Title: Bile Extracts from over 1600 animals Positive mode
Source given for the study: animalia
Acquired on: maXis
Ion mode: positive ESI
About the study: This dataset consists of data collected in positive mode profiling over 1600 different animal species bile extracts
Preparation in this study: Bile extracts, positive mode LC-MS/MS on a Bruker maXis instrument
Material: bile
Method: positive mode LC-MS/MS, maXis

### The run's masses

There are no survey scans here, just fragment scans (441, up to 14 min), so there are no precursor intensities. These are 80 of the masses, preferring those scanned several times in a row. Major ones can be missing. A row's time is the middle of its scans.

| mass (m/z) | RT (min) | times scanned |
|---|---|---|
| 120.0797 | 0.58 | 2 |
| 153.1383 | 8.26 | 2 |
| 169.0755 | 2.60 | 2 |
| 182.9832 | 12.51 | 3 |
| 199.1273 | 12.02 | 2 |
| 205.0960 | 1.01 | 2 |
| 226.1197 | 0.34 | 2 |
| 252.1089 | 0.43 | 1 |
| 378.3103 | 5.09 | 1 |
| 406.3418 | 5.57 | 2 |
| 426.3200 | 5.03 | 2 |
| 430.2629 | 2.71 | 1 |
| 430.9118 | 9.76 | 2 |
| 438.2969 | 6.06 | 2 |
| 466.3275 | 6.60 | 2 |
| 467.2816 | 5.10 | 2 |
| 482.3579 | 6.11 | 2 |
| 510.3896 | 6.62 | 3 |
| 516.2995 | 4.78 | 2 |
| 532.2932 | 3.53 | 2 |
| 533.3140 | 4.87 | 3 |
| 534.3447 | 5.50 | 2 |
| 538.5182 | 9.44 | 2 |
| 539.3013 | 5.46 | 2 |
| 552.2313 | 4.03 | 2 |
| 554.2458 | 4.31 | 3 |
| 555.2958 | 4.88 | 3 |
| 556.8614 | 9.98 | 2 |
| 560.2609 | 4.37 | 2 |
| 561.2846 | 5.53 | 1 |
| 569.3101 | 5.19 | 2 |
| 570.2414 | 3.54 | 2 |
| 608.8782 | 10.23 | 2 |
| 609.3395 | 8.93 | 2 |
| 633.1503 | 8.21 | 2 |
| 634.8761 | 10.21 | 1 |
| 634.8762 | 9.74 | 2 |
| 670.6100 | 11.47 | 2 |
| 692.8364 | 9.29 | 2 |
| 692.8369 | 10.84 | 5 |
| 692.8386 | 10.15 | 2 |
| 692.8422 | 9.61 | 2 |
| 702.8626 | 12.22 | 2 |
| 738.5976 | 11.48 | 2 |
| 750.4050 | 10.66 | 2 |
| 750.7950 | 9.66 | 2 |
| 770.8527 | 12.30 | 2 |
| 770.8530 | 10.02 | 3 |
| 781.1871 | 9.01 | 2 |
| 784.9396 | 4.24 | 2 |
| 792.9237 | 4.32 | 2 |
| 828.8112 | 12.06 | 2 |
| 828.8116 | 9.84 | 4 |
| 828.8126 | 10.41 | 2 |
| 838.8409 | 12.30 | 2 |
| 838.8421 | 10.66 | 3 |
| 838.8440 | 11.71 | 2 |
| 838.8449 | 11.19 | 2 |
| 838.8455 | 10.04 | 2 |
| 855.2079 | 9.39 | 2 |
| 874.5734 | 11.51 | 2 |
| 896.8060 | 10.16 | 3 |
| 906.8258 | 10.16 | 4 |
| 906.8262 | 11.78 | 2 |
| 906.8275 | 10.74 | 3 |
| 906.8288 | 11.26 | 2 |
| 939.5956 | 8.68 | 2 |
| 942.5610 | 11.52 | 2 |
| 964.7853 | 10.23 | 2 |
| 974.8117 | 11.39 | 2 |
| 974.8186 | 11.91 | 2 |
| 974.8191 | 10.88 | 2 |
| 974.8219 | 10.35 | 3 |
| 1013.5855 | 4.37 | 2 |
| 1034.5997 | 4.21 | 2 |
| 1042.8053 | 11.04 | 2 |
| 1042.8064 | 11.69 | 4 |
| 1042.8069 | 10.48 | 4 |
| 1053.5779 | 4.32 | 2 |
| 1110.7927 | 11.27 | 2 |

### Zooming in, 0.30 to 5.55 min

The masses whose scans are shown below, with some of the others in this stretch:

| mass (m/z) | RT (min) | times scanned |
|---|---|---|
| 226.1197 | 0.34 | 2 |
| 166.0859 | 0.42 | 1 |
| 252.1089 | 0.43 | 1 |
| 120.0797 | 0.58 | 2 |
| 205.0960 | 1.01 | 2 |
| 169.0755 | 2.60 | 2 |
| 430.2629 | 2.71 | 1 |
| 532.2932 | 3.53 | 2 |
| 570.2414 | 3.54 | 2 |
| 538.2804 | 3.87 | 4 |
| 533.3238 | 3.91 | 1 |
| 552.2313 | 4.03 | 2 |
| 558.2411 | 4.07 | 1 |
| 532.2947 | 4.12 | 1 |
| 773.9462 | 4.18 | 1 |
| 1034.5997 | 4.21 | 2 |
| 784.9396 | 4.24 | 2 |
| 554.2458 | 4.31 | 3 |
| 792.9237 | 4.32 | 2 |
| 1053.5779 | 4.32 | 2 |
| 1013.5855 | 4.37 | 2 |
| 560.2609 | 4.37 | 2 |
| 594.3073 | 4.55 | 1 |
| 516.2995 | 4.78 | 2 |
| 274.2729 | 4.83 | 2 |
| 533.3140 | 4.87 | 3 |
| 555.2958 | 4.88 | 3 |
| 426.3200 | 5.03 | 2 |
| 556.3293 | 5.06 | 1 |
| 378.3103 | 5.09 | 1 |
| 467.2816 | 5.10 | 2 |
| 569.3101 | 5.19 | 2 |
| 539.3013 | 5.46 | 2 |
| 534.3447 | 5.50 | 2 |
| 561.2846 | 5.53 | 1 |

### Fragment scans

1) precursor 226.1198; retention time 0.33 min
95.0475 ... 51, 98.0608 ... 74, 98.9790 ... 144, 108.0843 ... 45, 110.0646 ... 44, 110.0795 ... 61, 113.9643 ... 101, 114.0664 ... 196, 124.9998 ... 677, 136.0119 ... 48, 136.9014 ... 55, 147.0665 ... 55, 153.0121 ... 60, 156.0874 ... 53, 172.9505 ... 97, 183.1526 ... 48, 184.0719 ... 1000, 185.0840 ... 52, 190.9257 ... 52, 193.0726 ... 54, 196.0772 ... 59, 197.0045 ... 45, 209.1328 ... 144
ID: Neutral losses: C3H6 to 184.0719. Tentative formulas, best first: C8H21NO4P+ 0.09. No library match.

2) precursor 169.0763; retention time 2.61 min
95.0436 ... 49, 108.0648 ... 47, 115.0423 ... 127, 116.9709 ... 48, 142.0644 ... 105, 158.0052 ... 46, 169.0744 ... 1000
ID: Likely formula C11H8N2 ([M+H]+, ion C11H9N2+).
Annotated peaks: 169.0744 = C11H9N2+ (precursor); 142.0644 = C10H8N+
Candidates for C11H8N2 [M+H]+, with the chance of each: 18% Norharman, c1ccc2c(c1)[nH]c1cnccc12; 5% 1H-perimidine, C1=Nc2cccc3cccc(c23)N1; 4% 9bH-perimidine, C1=CC2=CC=CC3=NC=NC(=C1)C23; 73% not listed

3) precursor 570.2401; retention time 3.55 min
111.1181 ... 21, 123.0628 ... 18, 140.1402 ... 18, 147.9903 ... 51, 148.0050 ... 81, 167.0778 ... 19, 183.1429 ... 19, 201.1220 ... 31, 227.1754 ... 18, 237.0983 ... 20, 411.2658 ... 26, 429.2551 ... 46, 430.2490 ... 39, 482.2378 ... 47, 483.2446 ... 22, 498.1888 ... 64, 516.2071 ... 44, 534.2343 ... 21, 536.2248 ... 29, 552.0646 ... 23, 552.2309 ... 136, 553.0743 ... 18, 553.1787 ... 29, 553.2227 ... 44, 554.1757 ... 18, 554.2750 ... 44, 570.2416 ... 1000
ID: Neutral losses: H2O to 552.2309, 3 H2O to 516.2071. Tentative formulas, best first: C30H34F2N3O6+ 0.17; C27H35F3N3O7+ 0.11. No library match.

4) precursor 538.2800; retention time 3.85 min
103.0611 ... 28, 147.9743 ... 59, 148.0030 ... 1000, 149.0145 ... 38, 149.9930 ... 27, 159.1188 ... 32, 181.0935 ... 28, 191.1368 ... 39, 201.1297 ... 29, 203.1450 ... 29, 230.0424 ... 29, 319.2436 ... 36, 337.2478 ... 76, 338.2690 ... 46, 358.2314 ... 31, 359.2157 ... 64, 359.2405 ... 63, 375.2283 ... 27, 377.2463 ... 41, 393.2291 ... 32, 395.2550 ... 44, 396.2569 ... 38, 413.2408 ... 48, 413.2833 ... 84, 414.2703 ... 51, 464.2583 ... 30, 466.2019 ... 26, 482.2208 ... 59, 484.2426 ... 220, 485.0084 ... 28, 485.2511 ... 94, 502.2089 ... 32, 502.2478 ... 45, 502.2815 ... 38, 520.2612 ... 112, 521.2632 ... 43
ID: Likely formula C26H45NO7S ([M+Na]+, ion C26H45NNaO7S+). Class: Steroids and steroid derivatives.
Annotated peaks: 520.2612 = C26H43NNaO6S+; 482.2208 = C22H37NNaO7S+; 359.2157 = C20H32NaO4+; 338.2690 = C20H36NO3+
Candidates for C26H45NO7S [M+Na]+, with the chance of each: 10% taurohyocholic acid, CC(CCC(=O)NCCS(=O)(=O)O)C1CCC2C3C(O)C(O)C4CC(O)CCC4(C)C3CCC12C; 4% CC(CCC(=O)NCCS(=O)(=O)O)C1CCC2C3(O)CCC4CC(O)CCC4(C)C3CC(O)C12C; 3% CC(CCC(=O)NCCS(=O)(=O)O)C1CCC2C3C(O)CC4CC(O)CCC4(C)C3C(O)CC12C; 3% CC(CCC(=O)NCCS(=O)(=O)O)C1CCC2C3C(O)CC4CC(O)CCC4(C)C3(O)CCC12C; 80% not listed

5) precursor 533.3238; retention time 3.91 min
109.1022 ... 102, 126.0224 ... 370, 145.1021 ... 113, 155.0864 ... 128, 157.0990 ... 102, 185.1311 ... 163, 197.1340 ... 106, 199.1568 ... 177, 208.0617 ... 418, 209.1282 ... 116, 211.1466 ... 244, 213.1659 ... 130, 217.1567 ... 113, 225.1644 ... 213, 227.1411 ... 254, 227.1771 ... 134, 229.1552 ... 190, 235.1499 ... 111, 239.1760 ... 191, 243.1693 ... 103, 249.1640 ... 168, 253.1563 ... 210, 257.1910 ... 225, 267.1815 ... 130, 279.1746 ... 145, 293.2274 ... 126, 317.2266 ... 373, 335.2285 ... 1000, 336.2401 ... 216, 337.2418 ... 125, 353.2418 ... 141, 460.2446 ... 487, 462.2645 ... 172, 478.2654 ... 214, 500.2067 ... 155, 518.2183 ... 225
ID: Appears at about the same time as scan 4, and the two masses fit one molecule, C26H45NO7S, as [M+Na]+ there and [M+NH4]+ here. Tentatively Taurocholic acid, CC(CCC(=O)NCCS(=O)(=O)O)C1CCC2C3C(O)CC4CC(O)CCC4(C)C3CC(O)C12C or a related isomer (C26H45NO7S, [M+NH4]+).
Annotated peaks: 462.2645 = C26H40NO4S+; 317.2266 = C16H33N2O2S+; 243.1693 = C12H23N2O3+; 227.1771 = C17H23+; 227.1411 = C16H19O+; 217.1567 = C15H21O+; 213.1659 = C13H25S+; 211.1466 = C16H19+; 208.0617 = C7H14NO4S+; 197.1340 = C12H21S+; 185.1311 = C14H17+; 157.0990 = C12H13+; 126.0224 = C2H8NO3S+; 109.1022 = C8H13+

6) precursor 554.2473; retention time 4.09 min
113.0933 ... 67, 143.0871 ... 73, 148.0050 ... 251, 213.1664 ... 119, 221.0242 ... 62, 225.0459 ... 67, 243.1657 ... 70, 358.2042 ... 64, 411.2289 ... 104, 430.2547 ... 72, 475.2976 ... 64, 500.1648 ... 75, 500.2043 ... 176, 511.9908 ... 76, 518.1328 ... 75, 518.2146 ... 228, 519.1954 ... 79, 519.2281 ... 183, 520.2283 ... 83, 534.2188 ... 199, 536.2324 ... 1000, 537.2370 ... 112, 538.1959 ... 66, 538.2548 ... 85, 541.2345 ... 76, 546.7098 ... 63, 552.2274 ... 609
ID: Tentative composition C29H36N3O8+. This scan alone may not settle the call.

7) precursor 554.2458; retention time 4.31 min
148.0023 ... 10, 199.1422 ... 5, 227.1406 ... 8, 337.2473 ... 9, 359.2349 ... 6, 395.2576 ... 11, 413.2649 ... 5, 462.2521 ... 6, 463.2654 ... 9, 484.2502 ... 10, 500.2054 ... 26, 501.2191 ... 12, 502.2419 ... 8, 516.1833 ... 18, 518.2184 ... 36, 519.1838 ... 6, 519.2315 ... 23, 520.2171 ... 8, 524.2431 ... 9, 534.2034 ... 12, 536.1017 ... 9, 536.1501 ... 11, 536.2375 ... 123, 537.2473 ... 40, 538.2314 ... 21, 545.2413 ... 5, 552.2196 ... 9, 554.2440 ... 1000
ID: Tentative composition C29H36N3O8+. This scan alone may not settle the call.
Annotated peaks: 554.2440 = C29H36N3O8+ (precursor); 536.2375 = C29H34N3O7+; 501.2191 = C26H33N2O8+; 500.2054 = C25H30N3O8+; 395.2576 = C26H35O3+; 227.1406 = C16H19O+; 199.1422 = C10H19N2O2+

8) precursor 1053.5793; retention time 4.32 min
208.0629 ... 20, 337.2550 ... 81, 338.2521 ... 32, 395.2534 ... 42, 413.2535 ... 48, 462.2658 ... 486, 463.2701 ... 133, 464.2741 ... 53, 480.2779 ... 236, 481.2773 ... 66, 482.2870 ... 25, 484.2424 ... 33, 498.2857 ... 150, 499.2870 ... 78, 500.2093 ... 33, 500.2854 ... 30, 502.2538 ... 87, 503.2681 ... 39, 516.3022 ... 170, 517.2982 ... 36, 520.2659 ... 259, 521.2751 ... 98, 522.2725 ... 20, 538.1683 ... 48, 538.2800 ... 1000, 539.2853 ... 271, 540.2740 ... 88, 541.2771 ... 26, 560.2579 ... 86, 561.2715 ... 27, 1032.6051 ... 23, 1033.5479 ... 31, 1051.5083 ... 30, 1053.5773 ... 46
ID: Ion formula C52H90N2NaO14S2+; adduct and structure open. Much of the strong signal is not assigned to this ion.

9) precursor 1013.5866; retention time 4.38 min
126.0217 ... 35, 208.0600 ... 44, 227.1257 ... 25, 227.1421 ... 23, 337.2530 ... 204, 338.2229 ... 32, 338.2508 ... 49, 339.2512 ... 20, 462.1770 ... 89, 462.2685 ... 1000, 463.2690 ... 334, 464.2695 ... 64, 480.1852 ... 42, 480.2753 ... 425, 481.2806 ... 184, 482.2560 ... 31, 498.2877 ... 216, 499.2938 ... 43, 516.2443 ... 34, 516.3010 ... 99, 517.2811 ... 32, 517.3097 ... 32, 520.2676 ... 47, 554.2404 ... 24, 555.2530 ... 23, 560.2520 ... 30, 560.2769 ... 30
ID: Tentative composition C52H89N2O13S2+. Another ion of the same compound would help confirm this.
Annotated peaks: 208.0600 = C10H10NO4+

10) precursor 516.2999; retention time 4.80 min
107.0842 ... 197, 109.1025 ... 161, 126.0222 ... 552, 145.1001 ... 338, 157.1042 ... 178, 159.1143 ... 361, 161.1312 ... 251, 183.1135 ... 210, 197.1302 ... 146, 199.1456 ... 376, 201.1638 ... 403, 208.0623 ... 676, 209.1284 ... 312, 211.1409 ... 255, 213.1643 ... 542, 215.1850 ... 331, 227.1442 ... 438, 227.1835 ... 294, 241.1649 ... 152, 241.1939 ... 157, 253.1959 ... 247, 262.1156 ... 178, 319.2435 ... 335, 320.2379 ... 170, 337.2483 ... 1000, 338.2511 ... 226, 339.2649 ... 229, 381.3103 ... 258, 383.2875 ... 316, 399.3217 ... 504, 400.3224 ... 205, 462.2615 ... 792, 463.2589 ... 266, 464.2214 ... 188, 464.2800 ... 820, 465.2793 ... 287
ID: Likely Taurocholic acid, CC(CCC(=O)NCCS(=O)(=O)O)C1CCC2C3C(O)CC4CC(O)CCC4(C)C3CC(O)C12C or a close isomer (C26H45NO7S, [M+H]+).
Annotated peaks: 465.2793 = C26H41O7+; 462.2615 = C26H40NO4S+; 339.2649 = C24H35O+; 337.2483 = C24H33O+; 241.1939 = C18H25+; 227.1835 = C14H27S+; 208.0623 = C7H14NO4S+; 199.1456 = C15H19+; 197.1302 = C15H17+; 161.1312 = C12H17+; 159.1143 = C12H15+; 157.1042 = C9H17S+; 145.1001 = C11H13+; 126.0222 = C2H8NO3S+; 107.0842 = C8H11+
Candidates for C26H45NO7S [M+H]+, with the chance of each: 30% Taurocholic acid, CC(CCC(=O)NCCS(=O)(=O)O)C1CCC2C3C(O)CC4CC(O)CCC4(C)C3CC(O)C12C; 4% CC(CCC(=O)NCCS(=O)(=O)O)C1CCC2C3(O)CCC4CC(O)CCC4(C)C3CC(O)C12C; 3% CC(CCC(=O)NCCS(=O)(=O)O)C1CCC2C3C(O)CC4CC(O)CCC4(C)C3C(O)CC12C; 3% CC(CCC(=O)NCCS(=O)(=O)O)C1CCC2C3CC(O)C4CC(O)CCC4(C)C3CC(O)C12C; 60% not listed

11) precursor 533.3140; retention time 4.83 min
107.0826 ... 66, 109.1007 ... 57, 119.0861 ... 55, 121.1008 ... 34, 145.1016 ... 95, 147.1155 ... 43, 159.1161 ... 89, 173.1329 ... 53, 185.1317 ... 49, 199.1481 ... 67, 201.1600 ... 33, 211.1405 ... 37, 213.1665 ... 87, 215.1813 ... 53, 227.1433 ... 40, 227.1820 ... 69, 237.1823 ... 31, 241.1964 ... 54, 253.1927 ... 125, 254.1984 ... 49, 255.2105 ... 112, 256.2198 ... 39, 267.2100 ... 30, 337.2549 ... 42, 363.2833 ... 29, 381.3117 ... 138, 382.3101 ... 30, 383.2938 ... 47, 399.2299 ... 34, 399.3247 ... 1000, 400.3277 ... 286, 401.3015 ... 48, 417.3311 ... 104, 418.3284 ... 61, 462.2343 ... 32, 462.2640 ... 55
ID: Likely formula C27H48O8S ([M+H]+, ion C27H49O8S+). Class: Steroids and steroid derivatives.
Annotated peaks: 399.3247 = C24H47O2S+; 253.1927 = C19H25+; 227.1820 = C14H27S+; 215.1813 = C13H27S+; 213.1665 = C13H25S+; 185.1317 = C14H17+; 159.1161 = C12H15+; 147.1155 = C11H15+; 145.1016 = C11H13+; 119.0861 = C9H11+; 109.1007 = C8H13+
Candidates for C27H48O8S [M+H]+, with the chance of each: 25% 5b-Cyprinol sulfate, CC(CCCC(CO)COS(=O)(=O)O)C1CCC2C3C(O)CC4CC(O)CCC4(C)C3CC(O)C12C; 9% CC(CCCC(CO)CO)C1CCC2C3C(O)CC4CC(OS(=O)(=O)O)CCC4(C)C3CC(O)C12C; 3% CC(CO)C(CCC(C)C1CCC2C3C(O)CC4CC(O)CCC4(C)C3CC(O)C12C)OS(=O)(=O)O (in silico); 63% not listed

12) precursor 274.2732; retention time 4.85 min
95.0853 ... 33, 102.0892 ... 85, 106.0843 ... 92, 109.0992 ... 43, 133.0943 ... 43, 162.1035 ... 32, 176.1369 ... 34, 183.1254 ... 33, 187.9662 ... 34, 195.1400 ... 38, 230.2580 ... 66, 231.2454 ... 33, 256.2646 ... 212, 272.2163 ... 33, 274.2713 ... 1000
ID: Tentative composition C16H36NO2+.
Annotated peaks: 274.2713 = C16H36NO2+ (precursor); 256.2646 = C16H34NO+; 109.0992 = C8H13+; 106.0843 = C4H12NO2+; 102.0892 = C5H12NO+; 95.0853 = C7H11+
Candidates, with the chance of each: 23% Palmitic acid, CCCCCCCCCCCCCCCC(=O)O as [M+NH4]+; 14% Lauryldiethanolamine, CCCCCCCCCCCCN(CCO)CCO as [M+H]+; 63% not listed

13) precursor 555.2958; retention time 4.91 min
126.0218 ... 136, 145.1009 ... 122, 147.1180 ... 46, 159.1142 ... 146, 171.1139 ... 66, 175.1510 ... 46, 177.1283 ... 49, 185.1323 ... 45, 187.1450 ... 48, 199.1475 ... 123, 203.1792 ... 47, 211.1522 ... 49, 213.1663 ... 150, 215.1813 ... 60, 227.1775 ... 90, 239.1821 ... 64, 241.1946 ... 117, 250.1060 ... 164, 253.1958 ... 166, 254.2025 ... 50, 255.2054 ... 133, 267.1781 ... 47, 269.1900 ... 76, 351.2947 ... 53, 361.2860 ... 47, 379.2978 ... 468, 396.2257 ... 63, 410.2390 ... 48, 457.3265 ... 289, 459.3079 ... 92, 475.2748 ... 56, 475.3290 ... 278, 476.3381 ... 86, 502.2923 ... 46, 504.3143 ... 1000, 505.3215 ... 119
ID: Comes out with scan 11, and the two masses fit one molecule, C27H48O8S, as [M+H]+ there and [M+Na]+ here. So this ion is probably C27H48NaO8S+.
Annotated peaks: 475.3290 = C25H47O8+; 475.2748 = C24H43O7S+; 457.3265 = C27H46NaO4+; 239.1821 = C15H27S+; 215.1813 = C13H27S+; 213.1663 = C13H25S+; 211.1522 = C13H23S+; 199.1475 = C15H19+; 185.1323 = C14H17+; 175.1510 = C10H23S+; 147.1180 = C8H19S+; 145.1009 = C11H13+

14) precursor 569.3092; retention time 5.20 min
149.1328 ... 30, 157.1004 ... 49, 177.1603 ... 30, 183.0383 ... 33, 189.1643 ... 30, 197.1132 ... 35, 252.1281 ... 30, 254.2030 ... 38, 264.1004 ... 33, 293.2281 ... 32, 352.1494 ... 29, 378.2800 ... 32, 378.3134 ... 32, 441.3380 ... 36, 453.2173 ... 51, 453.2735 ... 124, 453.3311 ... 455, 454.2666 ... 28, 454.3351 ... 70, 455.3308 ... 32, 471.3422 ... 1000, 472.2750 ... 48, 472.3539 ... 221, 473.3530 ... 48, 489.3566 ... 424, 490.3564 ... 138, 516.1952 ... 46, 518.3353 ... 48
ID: Likely formula C28H50O8S ([M+Na]+, ion C28H50NaO8S+). Class: Steroids and steroid derivatives.
Annotated peaks: 489.3566 = C28H50NaO5+; 473.3530 = C28H50NaO4+; 471.3422 = C28H48NaO4+; 453.3311 = C25H50NaO3S+; 157.1004 = C12H13+

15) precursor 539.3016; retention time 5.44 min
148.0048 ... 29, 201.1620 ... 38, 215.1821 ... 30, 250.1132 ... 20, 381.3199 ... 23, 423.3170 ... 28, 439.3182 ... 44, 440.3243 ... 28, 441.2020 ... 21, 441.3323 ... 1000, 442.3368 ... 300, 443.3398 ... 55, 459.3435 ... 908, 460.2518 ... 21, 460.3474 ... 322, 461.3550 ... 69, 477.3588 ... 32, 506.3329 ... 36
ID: Likely formula C27H48O7S ([M+Na]+, ion C27H48NaO7S+). Class: Steroids and steroid derivatives.
Annotated peaks: 459.3435 = C27H48NaO4+; 441.3323 = C27H46NaO3+

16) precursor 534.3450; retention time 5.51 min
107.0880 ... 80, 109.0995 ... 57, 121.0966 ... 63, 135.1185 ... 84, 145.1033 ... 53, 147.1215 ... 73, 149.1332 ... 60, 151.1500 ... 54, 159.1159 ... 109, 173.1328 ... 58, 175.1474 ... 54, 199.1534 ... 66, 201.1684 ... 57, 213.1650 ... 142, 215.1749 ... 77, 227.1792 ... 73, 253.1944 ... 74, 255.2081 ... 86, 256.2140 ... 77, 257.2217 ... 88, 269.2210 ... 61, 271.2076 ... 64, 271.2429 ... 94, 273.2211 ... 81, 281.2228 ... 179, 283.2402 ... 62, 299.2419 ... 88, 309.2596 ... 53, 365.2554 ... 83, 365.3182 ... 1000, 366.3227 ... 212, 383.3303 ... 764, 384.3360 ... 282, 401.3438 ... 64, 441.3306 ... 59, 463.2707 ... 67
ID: Comes out with scan 15, and together they fit one molecule, C27H48O7S, as [M+Na]+ there and [M+NH4]+ here. So this ion is probably C27H52NO7S+.
Annotated peaks: 463.2707 = C23H43O7S+; 401.3438 = C24H49O2S+; 383.3303 = C24H47OS+; 365.3182 = C24H45S+; 365.2554 = C18H37O7+; 309.2596 = C20H37S+; 299.2419 = C18H35OS+; 283.2402 = C21H31+; 281.2228 = C21H29+; 271.2076 = C16H31OS+; 255.2081 = C19H27+; 201.1684 = C12H25S+; 175.1474 = C13H19+; 159.1159 = C12H15+; 149.1332 = C11H17+; 145.1033 = C8H17S+; 109.0995 = C8H13+

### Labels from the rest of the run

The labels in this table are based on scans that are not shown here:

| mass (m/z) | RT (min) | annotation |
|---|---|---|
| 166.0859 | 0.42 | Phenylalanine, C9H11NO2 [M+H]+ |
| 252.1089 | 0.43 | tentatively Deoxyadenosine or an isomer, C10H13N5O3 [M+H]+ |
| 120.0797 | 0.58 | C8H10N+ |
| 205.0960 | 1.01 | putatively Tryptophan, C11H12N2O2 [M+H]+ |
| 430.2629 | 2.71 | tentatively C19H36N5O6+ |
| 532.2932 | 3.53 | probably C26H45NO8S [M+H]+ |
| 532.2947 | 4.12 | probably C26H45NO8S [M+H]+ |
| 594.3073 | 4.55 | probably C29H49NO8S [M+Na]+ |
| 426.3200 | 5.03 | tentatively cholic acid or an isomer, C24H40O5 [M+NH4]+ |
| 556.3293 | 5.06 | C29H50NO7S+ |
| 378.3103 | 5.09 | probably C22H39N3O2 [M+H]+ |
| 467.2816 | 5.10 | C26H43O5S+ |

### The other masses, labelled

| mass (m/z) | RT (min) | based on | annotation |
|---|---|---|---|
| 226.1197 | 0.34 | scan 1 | not assigned |
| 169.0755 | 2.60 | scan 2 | probably C11H8N2 [M+H]+ |
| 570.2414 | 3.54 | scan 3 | not assigned |
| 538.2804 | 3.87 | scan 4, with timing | probably [M+Na]+ of the molecule that gives 533.3238 (tentatively Taurocholic acid or an isomer) |
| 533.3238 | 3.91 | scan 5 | tentatively Taurocholic acid or an isomer, C26H45NO7S [M+NH4]+ |
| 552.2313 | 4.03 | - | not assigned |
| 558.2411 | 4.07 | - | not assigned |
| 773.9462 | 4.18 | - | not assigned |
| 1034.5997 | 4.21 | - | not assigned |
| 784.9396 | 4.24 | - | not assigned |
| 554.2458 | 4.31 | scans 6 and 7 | tentatively C29H36N3O8+ |
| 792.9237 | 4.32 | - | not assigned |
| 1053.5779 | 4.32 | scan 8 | probably C52H90N2NaO14S2+ (the spectrum may be mixed) |
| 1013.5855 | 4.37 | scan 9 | tentatively C52H89N2O13S2+ |
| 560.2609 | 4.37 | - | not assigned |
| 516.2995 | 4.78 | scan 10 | likely Taurocholic acid or an isomer, C26H45NO7S [M+H]+ |
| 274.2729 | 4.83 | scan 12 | tentatively C16H36NO2+ |
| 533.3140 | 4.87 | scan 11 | probably C27H48O8S [M+H]+ |
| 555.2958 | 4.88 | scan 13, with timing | probably [M+Na]+ of the molecule that gives 533.3140 (C27H48O8S) |
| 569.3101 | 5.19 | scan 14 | probably C28H50O8S [M+Na]+ |
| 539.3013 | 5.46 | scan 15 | probably C27H48O7S [M+Na]+ |
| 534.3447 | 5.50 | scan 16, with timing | probably [M+NH4]+ of the molecule that gives 539.3013 (C27H48O7S) |
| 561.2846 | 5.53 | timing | probably [M+2Na-H]+ of the molecule that gives 539.3013 (C27H48O7S) |

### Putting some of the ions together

- At 3.91 min, 2 masses probably come from one molecule, tentatively Taurocholic acid or an isomer (C26H45NO7S): 533.3238 [M+NH4]+ and 538.2804 [M+Na]+.
- At 4.87 min, 2 masses probably come from one molecule, C27H48O8S: 533.3140 [M+H]+ and 555.2958 [M+Na]+.
- At 5.46 min, 3 masses probably come from one molecule, C27H48O7S: 539.3013 [M+Na]+, 534.3447 [M+NH4]+ and 561.2846 [M+2Na-H]+.